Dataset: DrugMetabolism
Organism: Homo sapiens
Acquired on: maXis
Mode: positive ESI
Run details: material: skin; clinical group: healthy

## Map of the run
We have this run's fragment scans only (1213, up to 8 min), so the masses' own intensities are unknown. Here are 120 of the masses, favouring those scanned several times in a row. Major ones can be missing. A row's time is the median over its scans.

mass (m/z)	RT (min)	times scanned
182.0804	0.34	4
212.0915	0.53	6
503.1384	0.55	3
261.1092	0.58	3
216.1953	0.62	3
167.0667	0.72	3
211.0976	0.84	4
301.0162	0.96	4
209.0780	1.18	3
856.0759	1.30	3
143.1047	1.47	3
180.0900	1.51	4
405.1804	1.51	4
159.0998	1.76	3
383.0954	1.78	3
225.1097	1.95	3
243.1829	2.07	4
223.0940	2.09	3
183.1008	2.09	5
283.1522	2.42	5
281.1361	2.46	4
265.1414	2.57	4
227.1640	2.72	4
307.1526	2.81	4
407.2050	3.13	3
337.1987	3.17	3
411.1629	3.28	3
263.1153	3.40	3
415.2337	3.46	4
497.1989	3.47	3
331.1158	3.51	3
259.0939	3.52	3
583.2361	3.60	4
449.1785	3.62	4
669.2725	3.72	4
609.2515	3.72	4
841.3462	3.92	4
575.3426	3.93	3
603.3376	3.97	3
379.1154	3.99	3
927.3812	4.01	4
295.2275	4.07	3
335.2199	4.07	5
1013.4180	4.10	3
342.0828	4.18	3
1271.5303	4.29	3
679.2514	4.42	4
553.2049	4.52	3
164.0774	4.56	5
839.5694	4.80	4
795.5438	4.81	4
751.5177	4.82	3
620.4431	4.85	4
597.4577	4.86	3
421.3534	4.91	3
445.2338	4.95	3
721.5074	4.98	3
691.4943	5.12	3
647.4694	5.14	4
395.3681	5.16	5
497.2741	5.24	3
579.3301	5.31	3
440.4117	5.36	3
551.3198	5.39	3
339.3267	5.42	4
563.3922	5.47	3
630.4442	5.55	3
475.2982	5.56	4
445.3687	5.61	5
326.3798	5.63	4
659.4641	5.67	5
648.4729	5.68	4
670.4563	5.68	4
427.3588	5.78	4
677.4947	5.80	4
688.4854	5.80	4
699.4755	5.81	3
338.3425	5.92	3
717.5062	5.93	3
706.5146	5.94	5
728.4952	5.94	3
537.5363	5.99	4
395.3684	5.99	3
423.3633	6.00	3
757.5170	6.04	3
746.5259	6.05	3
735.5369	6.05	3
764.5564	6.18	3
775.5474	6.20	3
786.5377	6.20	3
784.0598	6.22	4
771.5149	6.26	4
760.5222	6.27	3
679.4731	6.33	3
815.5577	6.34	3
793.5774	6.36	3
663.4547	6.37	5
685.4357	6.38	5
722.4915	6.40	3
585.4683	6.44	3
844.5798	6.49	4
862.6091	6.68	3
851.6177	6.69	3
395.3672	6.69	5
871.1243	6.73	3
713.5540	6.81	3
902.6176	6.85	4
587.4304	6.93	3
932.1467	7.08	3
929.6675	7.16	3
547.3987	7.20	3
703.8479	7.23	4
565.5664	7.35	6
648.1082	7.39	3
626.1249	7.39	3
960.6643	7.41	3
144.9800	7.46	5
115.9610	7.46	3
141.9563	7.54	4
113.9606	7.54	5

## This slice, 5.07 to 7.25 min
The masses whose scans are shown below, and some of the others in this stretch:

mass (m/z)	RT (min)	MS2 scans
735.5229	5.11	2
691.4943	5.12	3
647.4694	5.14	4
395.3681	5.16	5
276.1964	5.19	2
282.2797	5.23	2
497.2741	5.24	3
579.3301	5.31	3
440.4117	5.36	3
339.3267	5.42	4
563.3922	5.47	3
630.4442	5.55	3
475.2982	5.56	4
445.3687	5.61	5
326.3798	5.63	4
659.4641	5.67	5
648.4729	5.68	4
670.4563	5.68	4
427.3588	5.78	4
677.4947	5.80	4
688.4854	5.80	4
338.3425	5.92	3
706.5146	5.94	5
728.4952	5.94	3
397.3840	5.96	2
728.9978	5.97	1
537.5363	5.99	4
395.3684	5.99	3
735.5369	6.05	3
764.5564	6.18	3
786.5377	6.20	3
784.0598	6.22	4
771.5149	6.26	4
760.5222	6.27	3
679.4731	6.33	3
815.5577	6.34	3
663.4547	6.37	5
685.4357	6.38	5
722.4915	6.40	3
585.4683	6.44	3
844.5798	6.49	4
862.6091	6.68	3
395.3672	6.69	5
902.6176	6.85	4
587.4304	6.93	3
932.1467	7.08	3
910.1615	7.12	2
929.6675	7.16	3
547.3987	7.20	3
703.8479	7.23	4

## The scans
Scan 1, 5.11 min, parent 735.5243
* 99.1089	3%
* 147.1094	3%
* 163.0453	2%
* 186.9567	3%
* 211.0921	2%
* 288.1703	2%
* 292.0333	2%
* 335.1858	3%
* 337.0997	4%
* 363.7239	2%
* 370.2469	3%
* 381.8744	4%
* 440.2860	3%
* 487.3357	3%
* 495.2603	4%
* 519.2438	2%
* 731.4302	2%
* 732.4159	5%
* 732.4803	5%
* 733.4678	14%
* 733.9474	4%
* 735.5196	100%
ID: Tentative composition C37H76NaO12+. This ion alone may not settle the call.

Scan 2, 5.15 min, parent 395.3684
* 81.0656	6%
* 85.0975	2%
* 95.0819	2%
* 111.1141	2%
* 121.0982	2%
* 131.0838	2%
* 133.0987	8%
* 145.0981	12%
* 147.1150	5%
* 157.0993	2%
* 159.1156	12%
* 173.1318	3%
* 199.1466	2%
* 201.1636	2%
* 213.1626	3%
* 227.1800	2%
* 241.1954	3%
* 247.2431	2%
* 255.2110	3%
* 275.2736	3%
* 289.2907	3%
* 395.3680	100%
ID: Tentative composition C29H47+. Estimated probability 0.88. Class: Steroids and steroid derivatives.
Annotated peaks: 131.0838 = C10H11+; 147.1150 = C11H15+; 157.0993 = C12H13+; 159.1156 = C12H15+; 173.1318 = C13H17+; 199.1466 = C15H19+; 201.1636 = C15H21+; 213.1626 = C16H21+; 227.1800 = C17H23+; 241.1954 = C18H25+; 247.2431 = C18H31+; 255.2110 = C19H27+; 275.2736 = C20H35+; 289.2907 = C21H37+; 395.3680 = C29H47+ (precursor)
Chance of each structure: Ikshusterol, CCC(CCC(C)C1CCC2C3C(O)C=C4CC(O)CCC4(C)C3CCC12C)C(C)C as [M+H-2H2O]+ 19%; Stigmast-4-ene-3,6-diol, CCC(CCC(C)C1CCC2C3CC(O)C4=CC(O)CCC4(C)C3CCC12C)C(C)C as [M+H-2H2O]+ 4%; CCC(CCC(C)C1CCC2C3C=CC4=CC=CCC4(C)C3CCC12C)C(C)C as [M+H]+ 4%; other 73%

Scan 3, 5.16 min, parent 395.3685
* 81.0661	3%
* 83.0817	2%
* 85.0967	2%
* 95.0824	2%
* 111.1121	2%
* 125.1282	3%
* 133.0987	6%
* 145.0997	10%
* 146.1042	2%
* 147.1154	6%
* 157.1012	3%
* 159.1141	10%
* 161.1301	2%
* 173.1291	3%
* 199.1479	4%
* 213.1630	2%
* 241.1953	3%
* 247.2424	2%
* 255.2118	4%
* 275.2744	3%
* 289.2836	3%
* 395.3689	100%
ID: Tentative composition C29H47+. Estimated probability 0.88. Class: Steroids and steroid derivatives.
Annotated peaks: 145.0997 = C11H13+; 147.1154 = C11H15+; 157.1012 = C12H13+; 161.1301 = C12H17+; 199.1479 = C15H19+; 213.1630 = C16H21+; 241.1953 = C18H25+; 247.2424 = C18H31+; 255.2118 = C19H27+; 275.2744 = C20H35+; 395.3689 = C29H47+ (precursor)
Chance of each structure: Ikshusterol, CCC(CCC(C)C1CCC2C3C(O)C=C4CC(O)CCC4(C)C3CCC12C)C(C)C as [M+H-2H2O]+ 19%; Stigmast-4-ene-3,6-diol, CCC(CCC(C)C1CCC2C3CC(O)C4=CC(O)CCC4(C)C3CCC12C)C(C)C as [M+H-2H2O]+ 4%; CCC(CCC(C)C1CCC2C3C=CC4=CC=CCC4(C)C3CCC12C)C(C)C as [M+H]+ 4%; other 73%

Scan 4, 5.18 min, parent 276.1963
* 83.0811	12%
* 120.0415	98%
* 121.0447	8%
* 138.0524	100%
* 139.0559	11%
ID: Ion formula C17H26NO2+; adduct and structure open. Some main peaks are unassigned, so the spectrum may be mixed.

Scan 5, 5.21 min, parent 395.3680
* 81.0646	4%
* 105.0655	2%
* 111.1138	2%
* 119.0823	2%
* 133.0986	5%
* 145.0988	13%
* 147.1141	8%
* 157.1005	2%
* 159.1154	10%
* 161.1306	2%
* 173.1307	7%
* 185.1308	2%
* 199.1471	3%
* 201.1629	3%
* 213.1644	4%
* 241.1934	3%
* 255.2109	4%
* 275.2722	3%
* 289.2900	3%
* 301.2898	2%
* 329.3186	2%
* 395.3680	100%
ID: Tentative composition C29H47+. Estimated probability 0.88. Class: Steroids and steroid derivatives.
Annotated peaks: 157.1005 = C12H13+; 159.1154 = C12H15+; 161.1306 = C12H17+; 173.1307 = C13H17+; 185.1308 = C14H17+; 199.1471 = C15H19+; 201.1629 = C15H21+; 213.1644 = C16H21+; 241.1934 = C18H25+; 255.2109 = C19H27+; 275.2722 = C20H35+; 289.2900 = C21H37+; 301.2898 = C22H37+ (loss of C7H10); 329.3186 = C24H41+ (loss of C5H6); 395.3680 = C29H47+ (precursor)
Chance of each structure: Ikshusterol, CCC(CCC(C)C1CCC2C3C(O)C=C4CC(O)CCC4(C)C3CCC12C)C(C)C as [M+H-2H2O]+ 19%; Stigmast-4-ene-3,6-diol, CCC(CCC(C)C1CCC2C3CC(O)C4=CC(O)CCC4(C)C3CCC12C)C(C)C as [M+H-2H2O]+ 4%; CCC(CCC(C)C1CCC2C3C=CC4=CC=CCC4(C)C3CCC12C)C(C)C as [M+H]+ 4%; other 73%

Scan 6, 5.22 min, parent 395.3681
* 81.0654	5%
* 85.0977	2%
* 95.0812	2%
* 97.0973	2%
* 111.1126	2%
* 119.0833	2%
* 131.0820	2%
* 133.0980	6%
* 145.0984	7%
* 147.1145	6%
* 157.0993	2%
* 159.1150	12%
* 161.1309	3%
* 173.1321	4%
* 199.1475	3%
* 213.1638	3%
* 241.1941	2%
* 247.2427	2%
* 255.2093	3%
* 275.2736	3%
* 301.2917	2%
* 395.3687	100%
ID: Tentative composition C29H47+. Estimated probability 0.88. Class: Steroids and steroid derivatives.
Annotated peaks: 119.0833 = C9H11+; 147.1145 = C11H15+; 157.0993 = C12H13+; 159.1150 = C12H15+; 161.1309 = C12H17+; 173.1321 = C13H17+; 199.1475 = C15H19+; 213.1638 = C16H21+; 241.1941 = C18H25+; 247.2427 = C18H31+; 255.2093 = C19H27+; 275.2736 = C20H35+; 395.3687 = C29H47+ (precursor)
Chance of each structure: Ikshusterol, CCC(CCC(C)C1CCC2C3C(O)C=C4CC(O)CCC4(C)C3CCC12C)C(C)C as [M+H-2H2O]+ 19%; Stigmast-4-ene-3,6-diol, CCC(CCC(C)C1CCC2C3CC(O)C4=CC(O)CCC4(C)C3CCC12C)C(C)C as [M+H-2H2O]+ 4%; CCC(CCC(C)C1CCC2C3C=CC4=CC=CCC4(C)C3CCC12C)C(C)C as [M+H]+ 4%; other 73%

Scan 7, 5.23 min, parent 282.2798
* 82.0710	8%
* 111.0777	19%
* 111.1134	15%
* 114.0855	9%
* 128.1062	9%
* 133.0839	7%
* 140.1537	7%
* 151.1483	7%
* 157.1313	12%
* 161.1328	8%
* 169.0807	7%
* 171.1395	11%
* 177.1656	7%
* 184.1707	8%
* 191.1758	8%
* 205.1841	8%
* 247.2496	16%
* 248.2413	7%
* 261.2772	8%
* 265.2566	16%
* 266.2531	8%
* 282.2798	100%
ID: Ion formula C18H36NO+; adduct and structure open. A better scan would help confirm this.

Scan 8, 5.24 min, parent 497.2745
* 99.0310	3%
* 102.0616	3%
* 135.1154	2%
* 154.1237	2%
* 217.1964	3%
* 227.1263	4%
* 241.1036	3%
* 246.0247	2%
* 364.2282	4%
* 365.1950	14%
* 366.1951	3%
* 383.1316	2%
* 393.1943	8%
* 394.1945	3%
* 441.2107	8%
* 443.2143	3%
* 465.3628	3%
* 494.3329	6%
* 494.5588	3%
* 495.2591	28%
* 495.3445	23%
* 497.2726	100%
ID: Tentative composition C28H43NaO4P+. This ion alone may not settle the call.

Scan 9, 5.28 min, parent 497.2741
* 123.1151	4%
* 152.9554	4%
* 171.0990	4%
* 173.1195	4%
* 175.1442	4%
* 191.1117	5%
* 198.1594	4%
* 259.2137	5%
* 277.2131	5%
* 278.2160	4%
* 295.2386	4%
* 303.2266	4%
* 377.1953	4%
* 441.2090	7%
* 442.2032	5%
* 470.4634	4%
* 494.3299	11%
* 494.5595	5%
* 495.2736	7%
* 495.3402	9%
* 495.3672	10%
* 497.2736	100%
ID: Tentative composition C28H43NaO4P+. This ion alone may not settle the call.

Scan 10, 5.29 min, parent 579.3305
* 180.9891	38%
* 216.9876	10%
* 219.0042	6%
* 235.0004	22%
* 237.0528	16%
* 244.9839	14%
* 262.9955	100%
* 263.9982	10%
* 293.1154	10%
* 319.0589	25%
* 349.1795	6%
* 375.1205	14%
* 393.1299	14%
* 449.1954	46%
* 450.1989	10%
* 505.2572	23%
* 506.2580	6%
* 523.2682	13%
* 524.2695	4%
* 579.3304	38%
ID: Tentative composition C28H52O10P+. Estimated probability 0.67.
Annotated peaks: 180.9891 = C4H6O6P+; 216.9876 = C7H6O6P+; 219.0042 = C7H8O6P+; 244.9839 = C8H6O7P+; 349.1795 = C16H30O6P+; 393.1299 = C16H26O9P+; 449.1954 = C20H34O9P+; 505.2572 = C24H42O9P+ (loss of C4H10O); 523.2682 = C24H44O10P+ (loss of C4H8); 579.3304 = C28H52O10P+ (precursor)

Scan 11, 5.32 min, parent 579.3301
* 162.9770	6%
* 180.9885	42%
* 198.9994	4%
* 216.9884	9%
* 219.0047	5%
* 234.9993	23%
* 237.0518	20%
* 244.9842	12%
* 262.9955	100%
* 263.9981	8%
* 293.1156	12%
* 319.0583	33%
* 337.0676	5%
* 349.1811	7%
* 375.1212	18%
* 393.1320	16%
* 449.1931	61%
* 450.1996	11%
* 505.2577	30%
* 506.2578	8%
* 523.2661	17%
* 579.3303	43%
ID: Tentative composition C28H52O10P+. Estimated probability 0.67.
Annotated peaks: 162.9770 = C4H4O5P+; 180.9885 = C4H6O6P+; 198.9994 = C4H8O7P+; 216.9884 = C7H6O6P+; 244.9842 = C8H6O7P+; 337.0676 = C12H18O9P+; 393.1320 = C16H26O9P+; 449.1931 = C20H34O9P+; 505.2577 = C24H42O9P+ (loss of C4H10O); 523.2661 = C24H44O10P+ (loss of C4H8); 579.3303 = C28H52O10P+ (precursor)

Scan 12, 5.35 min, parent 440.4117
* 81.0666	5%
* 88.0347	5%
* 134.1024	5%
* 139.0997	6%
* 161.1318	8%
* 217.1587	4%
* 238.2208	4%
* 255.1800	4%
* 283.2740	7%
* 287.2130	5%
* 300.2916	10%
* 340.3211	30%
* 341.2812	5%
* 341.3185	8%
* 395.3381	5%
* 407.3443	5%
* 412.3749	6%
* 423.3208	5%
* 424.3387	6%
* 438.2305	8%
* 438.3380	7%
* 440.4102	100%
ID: Formula candidates: C27H54NO3+, score 0.29.

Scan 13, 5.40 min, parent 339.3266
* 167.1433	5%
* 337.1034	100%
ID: Ion formula C22H43O2+; adduct and structure open. A better scan would help confirm this. Some main peaks are unassigned, so the spectrum may be mixed.

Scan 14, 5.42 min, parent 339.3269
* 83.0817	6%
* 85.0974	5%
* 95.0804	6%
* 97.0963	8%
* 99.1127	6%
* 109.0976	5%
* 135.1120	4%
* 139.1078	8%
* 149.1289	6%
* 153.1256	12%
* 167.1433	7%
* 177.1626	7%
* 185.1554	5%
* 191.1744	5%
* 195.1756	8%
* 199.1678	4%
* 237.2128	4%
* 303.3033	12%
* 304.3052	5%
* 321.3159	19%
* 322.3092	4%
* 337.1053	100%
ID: Tentative composition C22H43O2+. Some main peaks are unassigned, so the spectrum may be mixed.

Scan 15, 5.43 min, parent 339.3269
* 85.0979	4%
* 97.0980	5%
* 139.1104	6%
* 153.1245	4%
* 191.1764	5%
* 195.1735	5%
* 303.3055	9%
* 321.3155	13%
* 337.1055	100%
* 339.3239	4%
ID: Ion C22H43O2+, likely [M+H]+ of C22H42O2; structure open. Some main peaks are unassigned, so the spectrum may be mixed.

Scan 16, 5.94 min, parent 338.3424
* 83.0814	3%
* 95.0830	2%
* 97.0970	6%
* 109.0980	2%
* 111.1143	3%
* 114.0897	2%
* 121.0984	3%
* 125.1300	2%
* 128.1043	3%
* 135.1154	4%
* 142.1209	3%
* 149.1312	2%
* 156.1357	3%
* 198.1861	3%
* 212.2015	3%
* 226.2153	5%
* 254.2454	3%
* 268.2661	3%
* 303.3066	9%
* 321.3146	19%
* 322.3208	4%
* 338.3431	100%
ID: Likely the lipid FA 22:1 amide (C22H43NO, [M+H]+). Estimated probability 0.77.
Annotated peaks: 114.0897 = C6H12NO+; 135.1154 = C10H15+; 142.1209 = C8H16NO+; 149.1312 = C11H17+; 198.1861 = C12H24NO+; 212.2015 = C13H26NO+; 226.2153 = C14H28NO+; 254.2454 = C16H32NO+ (loss of C6H12); 321.3146 = C22H41O+ (loss of NH3); 338.3431 = C22H44NO+ (precursor)

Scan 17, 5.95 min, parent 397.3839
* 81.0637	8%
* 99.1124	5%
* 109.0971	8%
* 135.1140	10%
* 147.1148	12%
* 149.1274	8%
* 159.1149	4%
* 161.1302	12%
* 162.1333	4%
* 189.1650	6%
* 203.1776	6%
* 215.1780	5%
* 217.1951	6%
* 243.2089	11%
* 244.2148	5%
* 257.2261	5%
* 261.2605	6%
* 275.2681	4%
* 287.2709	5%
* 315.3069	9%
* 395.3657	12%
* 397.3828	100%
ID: Tentative composition C29H49+.

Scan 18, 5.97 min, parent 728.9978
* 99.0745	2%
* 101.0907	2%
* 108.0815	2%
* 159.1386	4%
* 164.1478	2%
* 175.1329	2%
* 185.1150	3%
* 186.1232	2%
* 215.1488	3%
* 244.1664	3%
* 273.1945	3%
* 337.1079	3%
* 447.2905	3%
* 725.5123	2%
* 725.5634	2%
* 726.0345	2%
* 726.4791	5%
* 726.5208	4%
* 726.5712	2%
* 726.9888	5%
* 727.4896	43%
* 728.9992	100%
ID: Low-mass fragments fit 159.1386 C9H19O2+, 108.0815 C7H10N+.

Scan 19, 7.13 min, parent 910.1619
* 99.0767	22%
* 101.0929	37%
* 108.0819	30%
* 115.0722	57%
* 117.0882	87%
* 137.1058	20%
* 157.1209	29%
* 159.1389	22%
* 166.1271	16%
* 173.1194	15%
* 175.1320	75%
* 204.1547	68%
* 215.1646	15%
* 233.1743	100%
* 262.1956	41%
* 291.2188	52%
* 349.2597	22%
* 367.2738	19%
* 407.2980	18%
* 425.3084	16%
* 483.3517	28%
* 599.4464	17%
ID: Low-mass fragments fit 159.1389 C9H19O2+, 108.0819 C7H10N+.

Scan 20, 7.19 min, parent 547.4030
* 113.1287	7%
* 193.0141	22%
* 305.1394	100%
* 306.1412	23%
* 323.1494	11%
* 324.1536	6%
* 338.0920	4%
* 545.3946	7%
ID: Ion C33H55O6+, likely [M+H]+ of C33H54O6; structure open. A better scan would help confirm this. Estimated probability 0.89.
Annotated peaks: 193.0141 = C9H5O5+; 305.1394 = C17H21O5+; 323.1494 = C17H23O6+
Chance of each structure for C33H54O6 [M+H]+: Tris(2-ethylhexyl)trimellitate, CCCCC(CC)COC(=O)c1ccc(C(=O)OCC(CC)CCCC)c(C(=O)OCC(CC)CCCC)c1 38%; trioctyl benzene-1,2,4-tricarboxylate, CCCCCCCCOC(=O)c1ccc(C(=O)OCCCCCCCC)c(C(=O)OCCCCCCCC)c1 19%; CCCCCC(C)COC(=O)c1ccc(C(=O)OCCC(C)CCCC)c(C(=O)OCCCCC(C)CC)c1 4%; other 39%

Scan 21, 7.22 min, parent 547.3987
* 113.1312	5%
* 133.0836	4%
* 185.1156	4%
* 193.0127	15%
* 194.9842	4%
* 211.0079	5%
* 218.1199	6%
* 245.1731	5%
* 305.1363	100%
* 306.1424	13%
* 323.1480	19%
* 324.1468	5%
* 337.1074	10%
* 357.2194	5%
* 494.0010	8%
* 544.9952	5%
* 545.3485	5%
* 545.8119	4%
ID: Ion C33H55O6+, likely [M+H]+ of C33H54O6; structure open. Estimated probability 0.89. Class: Benzene and substituted derivatives.
Annotated peaks: 113.1312 = C8H17+; 185.1156 = C10H17O3+; 193.0127 = C9H5O5+; 245.1731 = C13H25O4+; 305.1363 = C17H21O5+; 323.1480 = C17H23O6+
Chance of each structure for C33H54O6 [M+H]+: Tris(2-ethylhexyl)trimellitate, CCCCC(CC)COC(=O)c1ccc(C(=O)OCC(CC)CCCC)c(C(=O)OCC(CC)CCCC)c1 42%; trioctyl benzene-1,2,4-tricarboxylate, CCCCCCCCOC(=O)c1ccc(C(=O)OCCCCCCCC)c(C(=O)OCCCCCCCC)c1 21%; trioctan-2-yl benzene-1,2,4-tricarboxylate, CCCCCCC(C)OC(=O)c1ccc(C(=O)OC(C)CCCCCC)c(C(=O)OC(C)CCCCCC)c1 3%; CCCCCC(C)COC(=O)c1ccc(C(=O)OCCC(C)CCCC)c(C(=O)OCCCCC(C)CC)c1 3%; other 31%

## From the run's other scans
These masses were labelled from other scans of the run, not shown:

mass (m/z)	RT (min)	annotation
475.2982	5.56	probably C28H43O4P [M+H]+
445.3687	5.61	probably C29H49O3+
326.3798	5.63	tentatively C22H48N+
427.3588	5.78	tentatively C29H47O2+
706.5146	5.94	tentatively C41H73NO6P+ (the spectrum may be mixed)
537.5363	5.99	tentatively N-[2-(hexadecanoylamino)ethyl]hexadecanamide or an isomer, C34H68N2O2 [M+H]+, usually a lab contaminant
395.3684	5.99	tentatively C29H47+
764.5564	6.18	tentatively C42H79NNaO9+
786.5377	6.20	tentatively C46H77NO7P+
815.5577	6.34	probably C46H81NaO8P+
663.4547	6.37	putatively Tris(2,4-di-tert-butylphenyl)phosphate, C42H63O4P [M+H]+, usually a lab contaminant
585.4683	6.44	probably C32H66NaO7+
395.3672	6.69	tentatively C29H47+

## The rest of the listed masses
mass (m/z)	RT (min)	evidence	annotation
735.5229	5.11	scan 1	tentatively C37H76NaO12+
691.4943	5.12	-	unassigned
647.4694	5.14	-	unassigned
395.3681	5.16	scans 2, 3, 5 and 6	tentatively C29H47+
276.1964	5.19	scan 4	probably C17H26NO2+ (the spectrum may be mixed)
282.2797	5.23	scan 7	probably C18H36NO+
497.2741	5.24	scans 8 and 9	tentatively C28H43NaO4P+
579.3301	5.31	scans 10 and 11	tentatively C28H52O10P+
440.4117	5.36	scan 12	unassigned
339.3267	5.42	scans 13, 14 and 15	probably C22H42O2 [M+H]+ (the spectrum may be mixed)
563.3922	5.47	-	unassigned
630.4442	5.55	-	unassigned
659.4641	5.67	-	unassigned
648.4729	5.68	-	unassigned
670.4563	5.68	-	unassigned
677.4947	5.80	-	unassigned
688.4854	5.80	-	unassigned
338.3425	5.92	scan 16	likely FA 22:1 amide, C22H43NO [M+H]+, usually a lab contaminant
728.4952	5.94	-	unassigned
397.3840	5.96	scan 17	tentatively C29H49+
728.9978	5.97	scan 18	unassigned
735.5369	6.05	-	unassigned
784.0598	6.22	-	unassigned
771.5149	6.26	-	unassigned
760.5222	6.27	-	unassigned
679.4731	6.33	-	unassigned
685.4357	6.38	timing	probably [M+Na]+ of the molecule that gives 663.4547 (putatively Tris(2,4-di-tert-butylphenyl)phosphate), usually a lab contaminant
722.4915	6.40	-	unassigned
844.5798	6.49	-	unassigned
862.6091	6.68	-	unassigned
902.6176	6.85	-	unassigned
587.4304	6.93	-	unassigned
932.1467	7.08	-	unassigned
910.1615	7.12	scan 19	unassigned
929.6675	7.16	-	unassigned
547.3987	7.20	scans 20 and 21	probably C33H54O6 [M+H]+
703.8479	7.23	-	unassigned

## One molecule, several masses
- At 6.37 min, 2 masses probably come from one molecule, putatively Tris(2,4-di-tert-butylphenyl)phosphate (C42H63O4P), usually a lab contaminant: 663.4547 [M+H]+ and 685.4357 [M+Na]+.